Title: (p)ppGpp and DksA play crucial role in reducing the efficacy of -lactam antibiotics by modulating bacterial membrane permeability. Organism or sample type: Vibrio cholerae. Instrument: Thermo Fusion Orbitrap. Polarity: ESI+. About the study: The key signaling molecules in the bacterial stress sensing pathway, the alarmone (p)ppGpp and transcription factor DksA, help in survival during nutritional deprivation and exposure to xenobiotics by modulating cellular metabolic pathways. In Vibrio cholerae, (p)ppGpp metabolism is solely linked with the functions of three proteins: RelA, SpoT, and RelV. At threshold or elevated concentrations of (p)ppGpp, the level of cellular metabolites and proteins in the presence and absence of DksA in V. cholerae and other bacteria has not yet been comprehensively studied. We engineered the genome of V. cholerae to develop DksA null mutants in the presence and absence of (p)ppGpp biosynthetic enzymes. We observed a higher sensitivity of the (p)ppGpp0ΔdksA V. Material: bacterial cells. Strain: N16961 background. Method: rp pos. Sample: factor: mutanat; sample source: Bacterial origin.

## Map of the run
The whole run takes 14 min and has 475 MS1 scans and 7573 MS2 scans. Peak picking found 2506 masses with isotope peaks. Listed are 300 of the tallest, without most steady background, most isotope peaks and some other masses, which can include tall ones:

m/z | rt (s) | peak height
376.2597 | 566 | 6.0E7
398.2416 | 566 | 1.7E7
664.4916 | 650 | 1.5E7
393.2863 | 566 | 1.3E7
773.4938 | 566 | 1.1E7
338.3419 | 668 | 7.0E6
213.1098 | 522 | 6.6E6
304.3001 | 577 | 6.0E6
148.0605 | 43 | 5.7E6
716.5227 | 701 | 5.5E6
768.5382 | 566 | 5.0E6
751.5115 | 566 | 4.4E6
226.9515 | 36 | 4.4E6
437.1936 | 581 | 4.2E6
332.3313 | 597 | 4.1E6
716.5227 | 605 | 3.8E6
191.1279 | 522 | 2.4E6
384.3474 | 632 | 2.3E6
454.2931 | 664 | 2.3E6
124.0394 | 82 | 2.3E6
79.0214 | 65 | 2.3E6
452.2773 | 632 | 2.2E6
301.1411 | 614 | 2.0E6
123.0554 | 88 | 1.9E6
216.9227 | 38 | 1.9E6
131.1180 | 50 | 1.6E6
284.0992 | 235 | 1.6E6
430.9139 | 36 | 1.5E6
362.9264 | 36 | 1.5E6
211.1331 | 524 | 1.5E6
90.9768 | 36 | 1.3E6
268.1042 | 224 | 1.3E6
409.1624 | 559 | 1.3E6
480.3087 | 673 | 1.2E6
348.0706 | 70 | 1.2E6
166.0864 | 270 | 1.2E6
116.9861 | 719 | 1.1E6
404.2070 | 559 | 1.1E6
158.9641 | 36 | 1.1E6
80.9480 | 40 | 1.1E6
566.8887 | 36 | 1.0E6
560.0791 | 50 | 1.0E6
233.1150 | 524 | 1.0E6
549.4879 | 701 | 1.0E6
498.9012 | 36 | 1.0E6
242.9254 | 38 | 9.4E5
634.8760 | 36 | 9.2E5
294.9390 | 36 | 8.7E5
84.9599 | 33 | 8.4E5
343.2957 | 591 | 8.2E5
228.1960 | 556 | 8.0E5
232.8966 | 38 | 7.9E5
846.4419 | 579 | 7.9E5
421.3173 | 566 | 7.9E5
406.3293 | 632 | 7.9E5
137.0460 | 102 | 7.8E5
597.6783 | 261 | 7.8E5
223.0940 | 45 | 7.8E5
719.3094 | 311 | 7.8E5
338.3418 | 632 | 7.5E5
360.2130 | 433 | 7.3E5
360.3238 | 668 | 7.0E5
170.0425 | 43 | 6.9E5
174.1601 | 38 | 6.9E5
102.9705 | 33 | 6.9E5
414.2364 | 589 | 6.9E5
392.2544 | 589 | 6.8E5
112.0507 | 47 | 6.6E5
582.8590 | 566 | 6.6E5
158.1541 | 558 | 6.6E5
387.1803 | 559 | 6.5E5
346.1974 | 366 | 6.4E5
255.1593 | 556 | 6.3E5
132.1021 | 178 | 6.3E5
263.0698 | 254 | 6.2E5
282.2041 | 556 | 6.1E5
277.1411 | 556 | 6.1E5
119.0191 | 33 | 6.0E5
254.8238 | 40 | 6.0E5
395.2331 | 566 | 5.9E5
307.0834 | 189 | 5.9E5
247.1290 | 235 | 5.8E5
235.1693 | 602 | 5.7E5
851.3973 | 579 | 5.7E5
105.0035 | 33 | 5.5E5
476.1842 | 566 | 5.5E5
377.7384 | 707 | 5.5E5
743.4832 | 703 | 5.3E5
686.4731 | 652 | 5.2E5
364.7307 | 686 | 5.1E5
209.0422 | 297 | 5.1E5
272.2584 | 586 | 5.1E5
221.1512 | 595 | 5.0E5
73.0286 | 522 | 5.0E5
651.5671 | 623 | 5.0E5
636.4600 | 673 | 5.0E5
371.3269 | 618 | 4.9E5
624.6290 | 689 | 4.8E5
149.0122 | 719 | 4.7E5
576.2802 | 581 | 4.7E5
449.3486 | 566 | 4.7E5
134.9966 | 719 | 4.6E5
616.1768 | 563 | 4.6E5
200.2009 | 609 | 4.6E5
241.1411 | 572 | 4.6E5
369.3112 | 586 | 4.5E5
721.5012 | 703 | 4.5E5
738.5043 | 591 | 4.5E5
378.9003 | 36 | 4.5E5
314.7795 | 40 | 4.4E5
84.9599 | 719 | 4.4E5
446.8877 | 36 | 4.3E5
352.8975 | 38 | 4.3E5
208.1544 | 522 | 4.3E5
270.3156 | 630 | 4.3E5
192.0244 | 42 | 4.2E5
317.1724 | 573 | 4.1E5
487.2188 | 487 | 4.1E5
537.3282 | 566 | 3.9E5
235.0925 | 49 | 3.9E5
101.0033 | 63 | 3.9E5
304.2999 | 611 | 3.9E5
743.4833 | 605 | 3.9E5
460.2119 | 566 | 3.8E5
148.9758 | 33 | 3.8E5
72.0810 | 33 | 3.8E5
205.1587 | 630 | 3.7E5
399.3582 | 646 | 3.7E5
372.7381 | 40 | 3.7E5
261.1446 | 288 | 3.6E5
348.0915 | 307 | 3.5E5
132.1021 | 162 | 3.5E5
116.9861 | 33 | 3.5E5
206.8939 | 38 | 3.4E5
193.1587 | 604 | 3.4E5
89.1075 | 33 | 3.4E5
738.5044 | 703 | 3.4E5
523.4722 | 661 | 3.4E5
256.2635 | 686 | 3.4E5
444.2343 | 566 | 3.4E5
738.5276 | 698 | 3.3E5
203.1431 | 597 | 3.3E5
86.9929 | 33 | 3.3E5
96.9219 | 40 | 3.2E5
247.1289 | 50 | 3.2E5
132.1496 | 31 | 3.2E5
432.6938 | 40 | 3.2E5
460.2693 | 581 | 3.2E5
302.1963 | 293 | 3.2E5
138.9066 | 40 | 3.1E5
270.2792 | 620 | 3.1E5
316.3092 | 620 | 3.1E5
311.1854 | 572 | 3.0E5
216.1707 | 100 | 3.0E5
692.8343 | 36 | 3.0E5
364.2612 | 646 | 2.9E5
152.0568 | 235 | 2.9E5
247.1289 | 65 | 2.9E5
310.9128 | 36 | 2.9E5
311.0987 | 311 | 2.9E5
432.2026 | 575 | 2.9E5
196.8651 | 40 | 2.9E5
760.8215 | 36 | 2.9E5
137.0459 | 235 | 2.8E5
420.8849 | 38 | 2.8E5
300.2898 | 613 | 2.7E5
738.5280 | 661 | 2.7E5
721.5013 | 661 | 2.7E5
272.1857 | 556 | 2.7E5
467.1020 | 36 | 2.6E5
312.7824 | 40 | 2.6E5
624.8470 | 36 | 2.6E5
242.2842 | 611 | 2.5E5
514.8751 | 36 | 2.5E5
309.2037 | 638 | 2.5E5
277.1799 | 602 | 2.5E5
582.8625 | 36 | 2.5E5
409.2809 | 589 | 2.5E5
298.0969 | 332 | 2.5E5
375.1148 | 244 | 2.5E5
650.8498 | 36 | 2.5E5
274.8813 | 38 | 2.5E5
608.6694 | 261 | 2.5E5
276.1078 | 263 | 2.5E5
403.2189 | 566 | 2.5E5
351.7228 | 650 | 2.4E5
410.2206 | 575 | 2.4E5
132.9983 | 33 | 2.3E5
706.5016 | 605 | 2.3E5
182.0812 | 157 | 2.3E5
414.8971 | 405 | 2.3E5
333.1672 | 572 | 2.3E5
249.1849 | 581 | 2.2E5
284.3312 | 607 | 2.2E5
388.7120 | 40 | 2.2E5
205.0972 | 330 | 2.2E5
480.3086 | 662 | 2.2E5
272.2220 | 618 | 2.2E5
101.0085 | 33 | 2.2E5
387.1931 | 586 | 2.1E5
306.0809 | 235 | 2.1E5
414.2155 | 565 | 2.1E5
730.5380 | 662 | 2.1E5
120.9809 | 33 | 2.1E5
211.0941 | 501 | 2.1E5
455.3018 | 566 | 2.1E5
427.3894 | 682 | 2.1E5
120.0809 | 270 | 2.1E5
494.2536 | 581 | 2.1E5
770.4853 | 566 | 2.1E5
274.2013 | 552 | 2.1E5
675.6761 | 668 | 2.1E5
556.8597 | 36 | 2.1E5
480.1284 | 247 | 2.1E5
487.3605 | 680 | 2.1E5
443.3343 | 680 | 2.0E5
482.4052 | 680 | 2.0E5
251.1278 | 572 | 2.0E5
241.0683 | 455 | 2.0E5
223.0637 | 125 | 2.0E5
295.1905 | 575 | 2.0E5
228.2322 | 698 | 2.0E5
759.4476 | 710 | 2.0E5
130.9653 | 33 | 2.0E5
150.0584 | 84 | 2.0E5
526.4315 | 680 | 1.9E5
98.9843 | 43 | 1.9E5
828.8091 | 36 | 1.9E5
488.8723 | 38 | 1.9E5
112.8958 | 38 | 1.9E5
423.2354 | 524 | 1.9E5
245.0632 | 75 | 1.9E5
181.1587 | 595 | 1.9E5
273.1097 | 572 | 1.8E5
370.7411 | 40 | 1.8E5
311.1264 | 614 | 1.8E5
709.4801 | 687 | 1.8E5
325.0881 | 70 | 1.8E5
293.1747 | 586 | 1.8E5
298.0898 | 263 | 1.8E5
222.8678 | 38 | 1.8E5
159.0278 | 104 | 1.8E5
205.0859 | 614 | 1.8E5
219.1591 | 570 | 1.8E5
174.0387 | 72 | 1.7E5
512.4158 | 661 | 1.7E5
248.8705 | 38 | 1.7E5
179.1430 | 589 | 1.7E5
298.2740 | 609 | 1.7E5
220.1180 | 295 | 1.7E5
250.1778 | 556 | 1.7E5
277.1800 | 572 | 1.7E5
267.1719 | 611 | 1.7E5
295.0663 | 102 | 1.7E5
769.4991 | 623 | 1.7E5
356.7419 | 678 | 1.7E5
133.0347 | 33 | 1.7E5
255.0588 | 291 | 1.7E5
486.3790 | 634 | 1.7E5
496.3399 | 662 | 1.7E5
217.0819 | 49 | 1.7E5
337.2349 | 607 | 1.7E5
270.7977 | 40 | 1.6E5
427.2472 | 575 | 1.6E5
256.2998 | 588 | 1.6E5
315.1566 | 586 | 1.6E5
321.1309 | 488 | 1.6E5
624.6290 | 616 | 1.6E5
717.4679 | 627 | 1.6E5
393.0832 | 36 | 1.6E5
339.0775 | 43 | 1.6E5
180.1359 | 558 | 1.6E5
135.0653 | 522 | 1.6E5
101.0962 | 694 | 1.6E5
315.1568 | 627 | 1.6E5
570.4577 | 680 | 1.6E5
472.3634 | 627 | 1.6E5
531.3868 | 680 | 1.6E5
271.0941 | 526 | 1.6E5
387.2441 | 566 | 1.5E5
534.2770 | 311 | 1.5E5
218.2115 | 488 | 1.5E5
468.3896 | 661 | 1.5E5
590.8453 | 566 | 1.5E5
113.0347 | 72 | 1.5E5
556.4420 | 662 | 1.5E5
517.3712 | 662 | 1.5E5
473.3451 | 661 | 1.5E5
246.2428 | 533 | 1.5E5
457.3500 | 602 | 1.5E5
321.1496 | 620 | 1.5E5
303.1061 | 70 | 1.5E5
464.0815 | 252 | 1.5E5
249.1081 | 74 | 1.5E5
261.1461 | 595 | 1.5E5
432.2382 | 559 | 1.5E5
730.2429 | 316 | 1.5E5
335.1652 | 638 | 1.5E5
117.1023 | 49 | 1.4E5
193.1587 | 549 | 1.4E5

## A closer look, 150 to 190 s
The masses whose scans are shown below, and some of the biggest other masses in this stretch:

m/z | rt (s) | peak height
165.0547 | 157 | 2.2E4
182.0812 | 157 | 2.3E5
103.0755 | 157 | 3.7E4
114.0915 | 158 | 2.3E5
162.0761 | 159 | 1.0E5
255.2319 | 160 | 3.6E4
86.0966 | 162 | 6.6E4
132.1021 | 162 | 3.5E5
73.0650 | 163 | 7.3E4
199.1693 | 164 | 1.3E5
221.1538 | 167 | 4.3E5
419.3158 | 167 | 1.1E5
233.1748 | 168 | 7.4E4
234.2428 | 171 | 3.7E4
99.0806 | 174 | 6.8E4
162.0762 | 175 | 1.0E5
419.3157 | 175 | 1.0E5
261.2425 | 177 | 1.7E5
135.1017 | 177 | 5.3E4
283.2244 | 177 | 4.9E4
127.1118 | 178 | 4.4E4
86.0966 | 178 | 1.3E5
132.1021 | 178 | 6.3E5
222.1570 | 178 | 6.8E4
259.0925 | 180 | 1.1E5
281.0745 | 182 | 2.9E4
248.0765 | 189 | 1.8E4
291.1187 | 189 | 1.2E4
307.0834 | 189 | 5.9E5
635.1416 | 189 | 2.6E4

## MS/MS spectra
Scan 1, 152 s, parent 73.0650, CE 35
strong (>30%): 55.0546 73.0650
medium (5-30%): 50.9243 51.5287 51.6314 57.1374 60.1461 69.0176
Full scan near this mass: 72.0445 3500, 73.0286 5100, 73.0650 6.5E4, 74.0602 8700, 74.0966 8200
Ion formula C4H9O+; adduct and structure open.

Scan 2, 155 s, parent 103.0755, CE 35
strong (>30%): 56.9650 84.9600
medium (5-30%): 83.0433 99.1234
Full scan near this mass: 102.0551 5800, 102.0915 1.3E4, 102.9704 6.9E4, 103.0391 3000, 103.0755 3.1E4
Ion C5H11O2+, likely [M+H]+ of C5H10O2; structure open. Much of the strong signal is not assigned to this ion. The spectrum may be mixed.

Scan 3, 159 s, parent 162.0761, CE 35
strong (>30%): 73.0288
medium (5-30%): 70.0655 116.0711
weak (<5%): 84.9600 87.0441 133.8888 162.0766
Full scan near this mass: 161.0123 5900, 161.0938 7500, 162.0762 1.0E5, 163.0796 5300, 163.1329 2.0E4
Ion formula C6H12NO4+; adduct and structure open. Estimated probability 0.99.
Annotated peaks: 70.0655 C4H8N+ loss of C2H4O4; 73.0288 C3H5O2+ loss of C3H7NO2; 116.0711 C5H10NO2+ loss of CH2O2; 162.0766 C6H12NO4+ (precursor)

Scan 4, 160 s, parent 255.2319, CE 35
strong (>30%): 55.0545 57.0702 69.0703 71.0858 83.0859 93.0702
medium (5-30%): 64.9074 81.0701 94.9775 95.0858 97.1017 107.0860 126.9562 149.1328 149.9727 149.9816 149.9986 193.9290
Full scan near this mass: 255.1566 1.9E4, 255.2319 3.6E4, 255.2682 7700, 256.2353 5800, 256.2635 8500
Ion formula C16H31O2+; adduct and structure open. Estimated probability 1.00.
Annotated peaks: 55.0545 C4H7+; 57.0702 C4H9+; 69.0703 C5H9+; 71.0858 C5H11+; 81.0701 C6H9+; 83.0859 C6H11+; 93.0702 C7H9+; 95.0858 C7H11+; 97.1017 C7H13+; 107.0860 C8H11+

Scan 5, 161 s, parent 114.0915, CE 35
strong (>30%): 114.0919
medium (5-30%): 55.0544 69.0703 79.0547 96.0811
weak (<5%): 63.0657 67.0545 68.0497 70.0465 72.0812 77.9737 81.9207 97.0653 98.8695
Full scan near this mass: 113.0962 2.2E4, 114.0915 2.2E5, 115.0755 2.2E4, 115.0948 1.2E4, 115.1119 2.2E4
Ion formula C6H12NO+; adduct and structure open. Estimated probability 1.00.
Annotated peaks: 55.0544 C4H7+ loss of C2H5NO; 67.0545 C5H7+ loss of CH5NO; 68.0497 C4H6N+ loss of C2H6O; 69.0703 C5H9+ loss of CH3NO; 72.0812 C4H10N+ loss of C2H2O; 79.0547 C6H7+ loss of H2O + NH3; 96.0811 C6H10N+ loss of H2O; 97.0653 C6H9O+ loss of NH3; 114.0919 C6H12NO+ (precursor)

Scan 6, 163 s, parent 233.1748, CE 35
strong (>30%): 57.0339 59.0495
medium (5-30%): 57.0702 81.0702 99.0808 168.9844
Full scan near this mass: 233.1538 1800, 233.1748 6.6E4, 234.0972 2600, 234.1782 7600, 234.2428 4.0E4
Ion formula C12H25O4+; adduct and structure open. Estimated probability 0.98.
Annotated peaks: 57.0339 C3H5O+; 57.0702 C4H9+; 59.0495 C3H7O+; 81.0702 C6H9+; 99.0808 C6H11O+
Possible structures (probability): C=CCOCC(C)OCC(C)OCC(C)O as [M+H]+ (0.05); Tetrapropylene glycol, CC(O)COC(C)COC(C)COC(C)CO as [M+H-H2O]+ (0.05); something else (0.90)

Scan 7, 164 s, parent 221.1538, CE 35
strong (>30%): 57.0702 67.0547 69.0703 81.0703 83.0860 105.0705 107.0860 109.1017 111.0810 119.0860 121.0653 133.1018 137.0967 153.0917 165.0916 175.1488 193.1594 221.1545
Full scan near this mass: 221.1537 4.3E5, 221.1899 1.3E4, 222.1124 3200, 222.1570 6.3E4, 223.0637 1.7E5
Ion formula C14H21O2+; adduct and structure open. Estimated probability 1.00.
Annotated peaks: 57.0702 C4H9+; 67.0547 C5H7+; 69.0703 C5H9+; 81.0703 C6H9+; 83.0860 C6H11+; 105.0705 C8H9+; 107.0860 C8H11+; 109.1017 C8H13+; 111.0810 C7H11O+; 119.0860 C9H11+; 121.0653 C8H9O+; 133.1018 C10H13+ loss of C4H8O2; 137.0967 C9H13O+ loss of C5H8O; 153.0917 C9H13O2+ loss of C5H8; 165.0916 C10H13O2+ loss of C4H8; 175.1488 C13H19+ loss of CH2O2; 193.1594 C13H21O+ loss of CO; 221.1545 C14H21O2+ (precursor)

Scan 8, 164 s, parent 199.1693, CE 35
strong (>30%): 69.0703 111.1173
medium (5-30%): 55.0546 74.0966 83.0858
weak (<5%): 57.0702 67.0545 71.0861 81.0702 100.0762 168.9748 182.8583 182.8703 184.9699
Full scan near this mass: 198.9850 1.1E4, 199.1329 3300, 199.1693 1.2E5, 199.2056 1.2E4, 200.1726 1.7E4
Ion formula C12H23O2+; adduct and structure open. Estimated probability 1.00.
Annotated peaks: 55.0546 C4H7+; 57.0702 C4H9+; 67.0545 C5H7+; 69.0703 C5H9+; 83.0858 C6H11+; 111.1173 C8H15+ loss of C4H8O2

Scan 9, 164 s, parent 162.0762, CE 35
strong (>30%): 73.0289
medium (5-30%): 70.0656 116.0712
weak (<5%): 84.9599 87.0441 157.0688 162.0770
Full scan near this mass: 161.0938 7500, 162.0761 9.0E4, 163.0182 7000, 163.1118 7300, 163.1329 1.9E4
Ion formula C6H12NO4+; adduct and structure open. Estimated probability 0.99.
Annotated peaks: 70.0656 C4H8N+ loss of C2H4O4; 73.0289 C3H5O2+ loss of C3H7NO2; 116.0712 C5H10NO2+ loss of CH2O2; 162.0770 C6H12NO4+ (precursor)

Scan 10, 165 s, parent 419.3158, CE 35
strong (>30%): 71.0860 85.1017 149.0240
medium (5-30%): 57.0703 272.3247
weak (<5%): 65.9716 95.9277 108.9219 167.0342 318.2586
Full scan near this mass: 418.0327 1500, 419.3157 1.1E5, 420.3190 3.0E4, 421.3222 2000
Formula only (level 4): C26H42O4, [M+H]+.
Annotated peaks: 57.0703 C4H9+; 71.0860 C5H11+; 85.1017 C6H13+; 149.0240 C8H5O3+; 167.0342 C8H7O4+

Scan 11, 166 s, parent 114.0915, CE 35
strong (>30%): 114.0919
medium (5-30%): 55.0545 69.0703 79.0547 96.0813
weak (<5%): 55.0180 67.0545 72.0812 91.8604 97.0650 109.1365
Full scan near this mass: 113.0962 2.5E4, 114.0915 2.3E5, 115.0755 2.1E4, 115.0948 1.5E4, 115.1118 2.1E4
Ion formula C6H12NO+; adduct and structure open. Estimated probability 1.00.
Annotated peaks: 55.0180 C3H3O+ loss of C3H9N; 55.0545 C4H7+ loss of C2H5NO; 67.0545 C5H7+ loss of CH5NO; 69.0703 C5H9+ loss of CH3NO; 72.0812 C4H10N+ loss of C2H2O; 79.0547 C6H7+ loss of H2O + NH3; 96.0813 C6H10N+ loss of H2O; 97.0650 C6H9O+ loss of NH3; 114.0919 C6H12NO+ (precursor)

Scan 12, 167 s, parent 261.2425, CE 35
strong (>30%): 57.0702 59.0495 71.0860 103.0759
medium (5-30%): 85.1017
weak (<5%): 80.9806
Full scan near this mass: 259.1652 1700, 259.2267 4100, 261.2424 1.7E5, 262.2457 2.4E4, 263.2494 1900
Ion C15H33O3+, likely [M+H]+ of C15H32O3; structure open. Estimated probability 0.97. Likely class: Organooxygen compounds.
Annotated peaks: 57.0702 C4H9+; 59.0495 C3H7O+; 71.0860 C5H11+; 85.1017 C6H13+; 103.0759 C5H11O2+
Possible structures for C15H32O3 [M+H]+ (probability): 1-[2-(2-methoxyethoxy)ethoxy]decane, CCCCCCCCCCOCCOCCOC (0.45); something else (0.55)

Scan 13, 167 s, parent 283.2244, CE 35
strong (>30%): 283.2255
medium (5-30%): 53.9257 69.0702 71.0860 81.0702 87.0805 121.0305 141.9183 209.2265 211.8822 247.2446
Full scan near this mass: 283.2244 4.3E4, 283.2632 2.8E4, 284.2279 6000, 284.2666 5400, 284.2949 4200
Ion C15H32NaO3+, likely [M+Na]+ of C15H32O3; structure open. Estimated probability 0.90. Likely class: Organooxygen compounds. This ion alone may not settle the call.
Annotated peaks: 69.0702 C5H9+; 71.0860 C5H11+; 81.0702 C6H9+; 87.0805 C5H11O+; 209.2265 C15H29+; 283.2255 C15H32NaO3+ (precursor)

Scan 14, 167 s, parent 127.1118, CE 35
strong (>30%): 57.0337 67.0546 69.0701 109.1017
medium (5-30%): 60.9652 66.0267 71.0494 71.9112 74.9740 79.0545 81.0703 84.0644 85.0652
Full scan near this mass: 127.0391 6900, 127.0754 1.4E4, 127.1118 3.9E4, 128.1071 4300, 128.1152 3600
Ion C8H15O+, likely [M+H]+ of C8H14O; structure open. Estimated probability 0.91.
Annotated peaks: 57.0337 C3H5O+ loss of C5H10; 67.0546 C5H7+ loss of C3H8O; 69.0701 C5H9+ loss of C3H6O; 71.0494 C4H7O+ loss of C4H8; 79.0545 C6H7+; 81.0703 C6H9+ loss of C2H6O; 85.0652 C5H9O+ loss of C3H6; 109.1017 C8H13+ loss of H2O

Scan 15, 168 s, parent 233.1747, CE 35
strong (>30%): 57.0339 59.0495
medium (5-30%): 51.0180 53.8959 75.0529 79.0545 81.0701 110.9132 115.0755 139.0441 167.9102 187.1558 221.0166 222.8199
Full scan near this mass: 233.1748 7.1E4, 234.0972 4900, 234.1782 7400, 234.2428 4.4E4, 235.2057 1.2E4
Ion formula C12H25O4+; adduct and structure open. Estimated probability 0.98.
Annotated peaks: 57.0339 C3H5O+; 59.0495 C3H7O+; 79.0545 C6H7+; 81.0701 C6H9+; 115.0755 C6H11O2+
Possible structures (probability): C=CCOCC(C)OCC(C)OCC(C)O as [M+H]+ (0.05); Tetrapropylene glycol, CC(O)COC(C)COC(C)COC(C)CO as [M+H-H2O]+ (0.05); something else (0.90)

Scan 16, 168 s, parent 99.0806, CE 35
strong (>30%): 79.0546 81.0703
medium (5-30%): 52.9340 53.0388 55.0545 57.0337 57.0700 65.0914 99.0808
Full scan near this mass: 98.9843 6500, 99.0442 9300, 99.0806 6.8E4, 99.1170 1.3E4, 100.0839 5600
Ion C6H11O+, likely [M+H]+ of C6H10O; structure open. Estimated probability 0.77.
Annotated peaks: 53.0388 C4H5+ loss of C2H6O; 55.0545 C4H7+ loss of C2H4O; 57.0337 C3H5O+ loss of C3H6; 57.0700 C4H9+ loss of C2H2O; 81.0703 C6H9+ loss of H2O; 99.0808 C6H11O+ (precursor)
Possible structures for C6H10O [M+H]+ (probability): Cyclohexanone, O=C1CCCCC1 (0.21); 3-methylcyclopentanone, CC1CCC(=O)C1 (0.08); 4-hexen-3-one, CC=CC(=O)CC (0.07); something else (0.64)

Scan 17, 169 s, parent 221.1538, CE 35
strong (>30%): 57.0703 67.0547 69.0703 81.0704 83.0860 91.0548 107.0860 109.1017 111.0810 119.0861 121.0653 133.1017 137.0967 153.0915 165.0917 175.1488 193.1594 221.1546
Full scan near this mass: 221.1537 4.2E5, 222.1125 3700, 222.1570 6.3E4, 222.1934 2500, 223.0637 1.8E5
Ion formula C14H21O2+; adduct and structure open. Estimated probability 1.00.
Annotated peaks: 57.0703 C4H9+; 67.0547 C5H7+; 69.0703 C5H9+; 81.0704 C6H9+; 83.0860 C6H11+; 91.0548 C7H7+; 107.0860 C8H11+; 109.1017 C8H13+; 111.0810 C7H11O+; 119.0861 C9H11+; 121.0653 C8H9O+; 133.1017 C10H13+ loss of C4H8O2; 137.0967 C9H13O+ loss of C5H8O; 153.0915 C9H13O2+ loss of C5H8; 165.0917 C10H13O2+ loss of C4H8; 175.1488 C13H19+ loss of CH2O2; 193.1594 C13H21O+ loss of CO; 221.1546 C14H21O2+ (precursor)

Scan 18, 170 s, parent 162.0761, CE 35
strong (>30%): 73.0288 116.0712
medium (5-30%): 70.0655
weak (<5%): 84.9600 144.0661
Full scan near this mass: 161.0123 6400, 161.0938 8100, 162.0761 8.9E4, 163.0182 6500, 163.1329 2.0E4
Ion formula C6H12NO4+; adduct and structure open. Estimated probability 0.99.
Annotated peaks: 70.0655 C4H8N+ loss of C2H4O4; 73.0288 C3H5O2+ loss of C3H7NO2; 116.0712 C5H10NO2+ loss of CH2O2

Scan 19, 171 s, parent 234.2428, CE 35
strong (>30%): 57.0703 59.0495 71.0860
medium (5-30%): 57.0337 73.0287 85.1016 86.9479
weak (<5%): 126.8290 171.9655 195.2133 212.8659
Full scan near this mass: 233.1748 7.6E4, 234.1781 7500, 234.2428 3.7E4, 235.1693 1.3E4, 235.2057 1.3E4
Ion C13H32NO2+, likely [M+NH4]+ of C13H28O2; structure open. Estimated probability 0.92. Likely class: Organooxygen compounds.
Annotated peaks: 57.0337 C3H5O+; 57.0703 C4H9+; 59.0495 C3H7O+; 71.0860 C5H11+; 85.1016 C6H13+

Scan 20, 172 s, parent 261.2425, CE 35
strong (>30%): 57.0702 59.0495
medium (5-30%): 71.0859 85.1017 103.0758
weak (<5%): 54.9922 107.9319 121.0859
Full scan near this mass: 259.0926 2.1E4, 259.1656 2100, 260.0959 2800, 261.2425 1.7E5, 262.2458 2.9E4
Ion C15H33O3+, likely [M+H]+ of C15H32O3; structure open. Estimated probability 0.97. Likely class: Organooxygen compounds.
Annotated peaks: 57.0702 C4H9+; 59.0495 C3H7O+; 71.0859 C5H11+; 85.1017 C6H13+; 103.0758 C5H11O2+
Possible structures for C15H32O3 [M+H]+ (probability): 1-[2-(2-methoxyethoxy)ethoxy]decane, CCCCCCCCCCOCCOCCOC (0.45); something else (0.55)

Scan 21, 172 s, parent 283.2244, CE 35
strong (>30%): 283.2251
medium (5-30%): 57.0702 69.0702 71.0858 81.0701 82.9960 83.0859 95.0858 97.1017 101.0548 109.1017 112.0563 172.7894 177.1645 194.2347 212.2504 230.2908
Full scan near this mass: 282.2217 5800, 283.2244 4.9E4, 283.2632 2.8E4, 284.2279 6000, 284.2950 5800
Ion C15H32NaO3+, likely [M+Na]+ of C15H32O3; structure open. Estimated probability 0.90. Likely class: Organooxygen compounds. This ion alone may not settle the call.
Annotated peaks: 57.0702 C4H9+; 69.0702 C5H9+; 71.0858 C5H11+; 81.0701 C6H9+; 83.0859 C6H11+; 95.0858 C7H11+; 97.1017 C7H13+; 109.1017 C8H13+; 177.1645 C13H21+; 283.2251 C15H32NaO3+ (precursor)

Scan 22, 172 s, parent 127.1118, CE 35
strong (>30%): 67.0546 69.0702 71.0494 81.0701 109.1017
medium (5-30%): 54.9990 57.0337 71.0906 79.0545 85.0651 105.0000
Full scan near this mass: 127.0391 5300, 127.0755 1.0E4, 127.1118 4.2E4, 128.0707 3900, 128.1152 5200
Ion C8H15O+, likely [M+H]+ of C8H14O; structure open. Estimated probability 0.92.
Annotated peaks: 57.0337 C3H5O+ loss of C5H10; 67.0546 C5H7+ loss of C3H8O; 69.0702 C5H9+ loss of C3H6O; 71.0494 C4H7O+ loss of C4H8; 79.0545 C6H7+; 81.0701 C6H9+ loss of C2H6O; 85.0651 C5H9O+ loss of C3H6; 109.1017 C8H13+ loss of H2O

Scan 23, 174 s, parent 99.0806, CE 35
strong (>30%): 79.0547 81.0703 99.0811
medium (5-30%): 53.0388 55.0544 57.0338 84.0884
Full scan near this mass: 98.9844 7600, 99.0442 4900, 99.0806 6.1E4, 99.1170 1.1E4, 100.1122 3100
Ion C6H11O+, likely [M+H]+ of C6H10O; structure open. Estimated probability 0.78.
Annotated peaks: 53.0388 C4H5+ loss of C2H6O; 55.0544 C4H7+ loss of C2H4O; 57.0338 C3H5O+ loss of C3H6; 81.0703 C6H9+ loss of H2O; 99.0811 C6H11O+ (precursor)
Possible structures for C6H10O [M+H]+ (probability): Cyclohexanone, O=C1CCCCC1 (0.21); 3-methylcyclopentanone, CC1CCC(=O)C1 (0.08); 4-hexen-3-one, CC=CC(=O)CC (0.07); something else (0.64)

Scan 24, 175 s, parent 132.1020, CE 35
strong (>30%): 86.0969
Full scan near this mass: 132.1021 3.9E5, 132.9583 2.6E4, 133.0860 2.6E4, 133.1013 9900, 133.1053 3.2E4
Ion C6H14NO2+, likely [M+H]+ of C6H13NO2; structure open. Estimated probability 0.99. Likely class: Carboxylic acids and derivatives.
Annotated peaks: 86.0969 C5H12N+ loss of CH2O2
Possible structures for C6H13NO2 [M+H]+ (probability): Leucine, CC(C)CC(N)C(=O)O (0.47); Isoleucine, CCC(C)C(N)C(=O)O (0.12); Norleucine, CCCCC(N)C(=O)O (0.03); something else (0.38)

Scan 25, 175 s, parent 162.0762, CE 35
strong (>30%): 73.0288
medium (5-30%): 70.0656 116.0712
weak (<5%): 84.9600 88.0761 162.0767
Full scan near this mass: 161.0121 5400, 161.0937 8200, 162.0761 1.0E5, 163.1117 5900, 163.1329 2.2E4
Ion formula C6H12NO4+; adduct and structure open. Estimated probability 0.99.
Annotated peaks: 70.0656 C4H8N+ loss of C2H4O4; 73.0288 C3H5O2+ loss of C3H7NO2; 116.0712 C5H10NO2+ loss of CH2O2; 162.0767 C6H12NO4+ (precursor)

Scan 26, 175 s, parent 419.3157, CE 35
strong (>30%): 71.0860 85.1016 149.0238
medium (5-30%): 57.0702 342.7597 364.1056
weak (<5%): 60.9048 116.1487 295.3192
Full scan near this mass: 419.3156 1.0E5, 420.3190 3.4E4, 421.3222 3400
Best formula C26H42O4 as [M+H]+; not identified further.
Annotated peaks: 57.0702 C4H9+; 71.0860 C5H11+; 85.1016 C6H13+; 149.0238 C8H5O3+

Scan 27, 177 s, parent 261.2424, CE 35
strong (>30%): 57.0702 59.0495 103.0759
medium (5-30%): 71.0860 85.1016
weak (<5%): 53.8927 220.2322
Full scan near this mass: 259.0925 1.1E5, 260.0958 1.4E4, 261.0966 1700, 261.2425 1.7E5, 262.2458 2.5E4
Ion C15H33O3+, likely [M+H]+ of C15H32O3; structure open. Estimated probability 0.97. Likely class: Organooxygen compounds.
Annotated peaks: 57.0702 C4H9+; 59.0495 C3H7O+; 71.0860 C5H11+; 85.1016 C6H13+; 103.0759 C5H11O2+
Possible structures for C15H32O3 [M+H]+ (probability): 1-[2-(2-methoxyethoxy)ethoxy]decane, CCCCCCCCCCOCCOCCOC (0.45); something else (0.55)

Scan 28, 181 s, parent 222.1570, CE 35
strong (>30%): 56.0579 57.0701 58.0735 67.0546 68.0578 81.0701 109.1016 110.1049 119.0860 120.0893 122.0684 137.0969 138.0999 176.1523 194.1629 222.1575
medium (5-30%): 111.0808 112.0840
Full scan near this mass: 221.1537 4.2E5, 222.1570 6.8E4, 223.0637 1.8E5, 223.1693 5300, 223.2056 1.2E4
Ion formula C14H21O2+; adduct and structure open. The selected precursor is its M+1 isotope peak.

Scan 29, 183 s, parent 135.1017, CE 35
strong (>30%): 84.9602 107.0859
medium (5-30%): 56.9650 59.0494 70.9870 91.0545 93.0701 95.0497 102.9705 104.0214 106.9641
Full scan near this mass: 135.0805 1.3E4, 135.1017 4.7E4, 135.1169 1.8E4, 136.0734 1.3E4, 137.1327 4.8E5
Tentative composition C6H15O3+. Much of the strong signal is not assigned to this ion. The spectrum may be mixed.

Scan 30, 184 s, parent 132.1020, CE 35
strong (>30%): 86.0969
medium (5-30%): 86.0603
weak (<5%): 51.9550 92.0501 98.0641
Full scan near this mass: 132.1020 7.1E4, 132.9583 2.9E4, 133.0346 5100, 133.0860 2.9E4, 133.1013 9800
Ion C6H14NO2+, likely [M+H]+ of C6H13NO2; structure open. Estimated probability 0.82. Likely class: Carboxylic acids and derivatives.
Annotated peaks: 86.0603 C4H8NO+ loss of C2H6O; 86.0969 C5H12N+ loss of CH2O2
Possible structures for C6H13NO2 [M+H]+ (probability): Isoleucine, CCC(C)C(N)C(=O)O (0.27); Leucine, CC(C)CC(N)C(=O)O (0.04); something else (0.69)

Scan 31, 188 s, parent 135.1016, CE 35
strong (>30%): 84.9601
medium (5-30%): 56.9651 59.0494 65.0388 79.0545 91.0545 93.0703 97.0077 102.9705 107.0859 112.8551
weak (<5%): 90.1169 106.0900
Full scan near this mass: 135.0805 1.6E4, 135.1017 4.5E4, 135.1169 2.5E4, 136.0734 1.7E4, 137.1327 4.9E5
Tentative composition C6H15O3+. Much of the strong signal is not assigned to this ion. The spectrum may be mixed.

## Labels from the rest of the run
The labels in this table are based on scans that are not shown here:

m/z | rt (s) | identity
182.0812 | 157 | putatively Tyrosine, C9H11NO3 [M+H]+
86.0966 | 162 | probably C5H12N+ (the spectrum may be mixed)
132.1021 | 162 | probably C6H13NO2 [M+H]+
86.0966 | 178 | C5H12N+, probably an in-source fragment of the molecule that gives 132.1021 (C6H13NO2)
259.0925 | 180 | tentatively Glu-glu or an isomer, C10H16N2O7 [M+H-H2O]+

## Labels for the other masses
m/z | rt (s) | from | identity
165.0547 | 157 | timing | probably [M+H-NH3]+ of the molecule that gives 182.0812 (putatively Tyrosine)
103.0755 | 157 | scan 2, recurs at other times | probably C5H10O2 [M+H]+ (the spectrum may be mixed) (perhaps background, or a peak's tail)
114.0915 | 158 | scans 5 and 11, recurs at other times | C6H12NO+ (perhaps background, or a peak's tail)
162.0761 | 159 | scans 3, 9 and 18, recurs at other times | C6H12NO4+ (perhaps background, or a peak's tail)
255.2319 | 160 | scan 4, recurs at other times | C16H31O2+ (perhaps background, or a peak's tail)
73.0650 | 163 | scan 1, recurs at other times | probably C4H9O+ (perhaps background, or a peak's tail)
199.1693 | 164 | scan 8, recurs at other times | C12H23O2+ (perhaps background, or a peak's tail)
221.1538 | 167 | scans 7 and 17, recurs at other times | C14H21O2+ (perhaps background, or a peak's tail)
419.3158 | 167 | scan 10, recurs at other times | probably C26H42O4 [M+H]+ (perhaps background, or a peak's tail)
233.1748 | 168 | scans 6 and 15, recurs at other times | C12H25O4+ (perhaps background, or a peak's tail)
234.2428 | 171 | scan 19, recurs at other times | probably C13H28O2 [M+NH4]+ (perhaps background, or a peak's tail)
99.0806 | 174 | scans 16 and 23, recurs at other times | probably C6H10O [M+H]+ (perhaps background, or a peak's tail)
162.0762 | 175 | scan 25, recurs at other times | C6H12NO4+ (perhaps background, or a peak's tail)
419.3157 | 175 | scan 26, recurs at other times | probably C26H42O4 [M+H]+ (perhaps background, or a peak's tail)
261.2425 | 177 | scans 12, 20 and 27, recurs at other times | probably C15H32O3 [M+H]+ (perhaps background, or a peak's tail)
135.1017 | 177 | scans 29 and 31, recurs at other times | tentatively C6H15O3+ (the spectrum may be mixed) (perhaps background, or a peak's tail)
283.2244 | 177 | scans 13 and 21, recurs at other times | probably C15H32O3 [M+Na]+ (perhaps background, or a peak's tail)
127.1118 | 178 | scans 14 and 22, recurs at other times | probably C8H14O [M+H]+ (perhaps background, or a peak's tail)
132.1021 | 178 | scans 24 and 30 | probably C6H13NO2 [M+H]+
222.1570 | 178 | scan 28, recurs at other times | perhaps an isotope peak of C14H21O2+ (perhaps background, or a peak's tail)
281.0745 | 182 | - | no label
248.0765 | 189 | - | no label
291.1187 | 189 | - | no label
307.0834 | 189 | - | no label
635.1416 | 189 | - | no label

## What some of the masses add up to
- At 157 s, 2 masses probably come from one molecule, putatively Tyrosine (C9H11NO3): 182.0812 [M+H]+ and 165.0547 [M+H-NH3]+.
- At 178 s, 2 masses probably come from one molecule, C6H13NO2: 132.1021 [M+H]+ and 86.0966 fragment.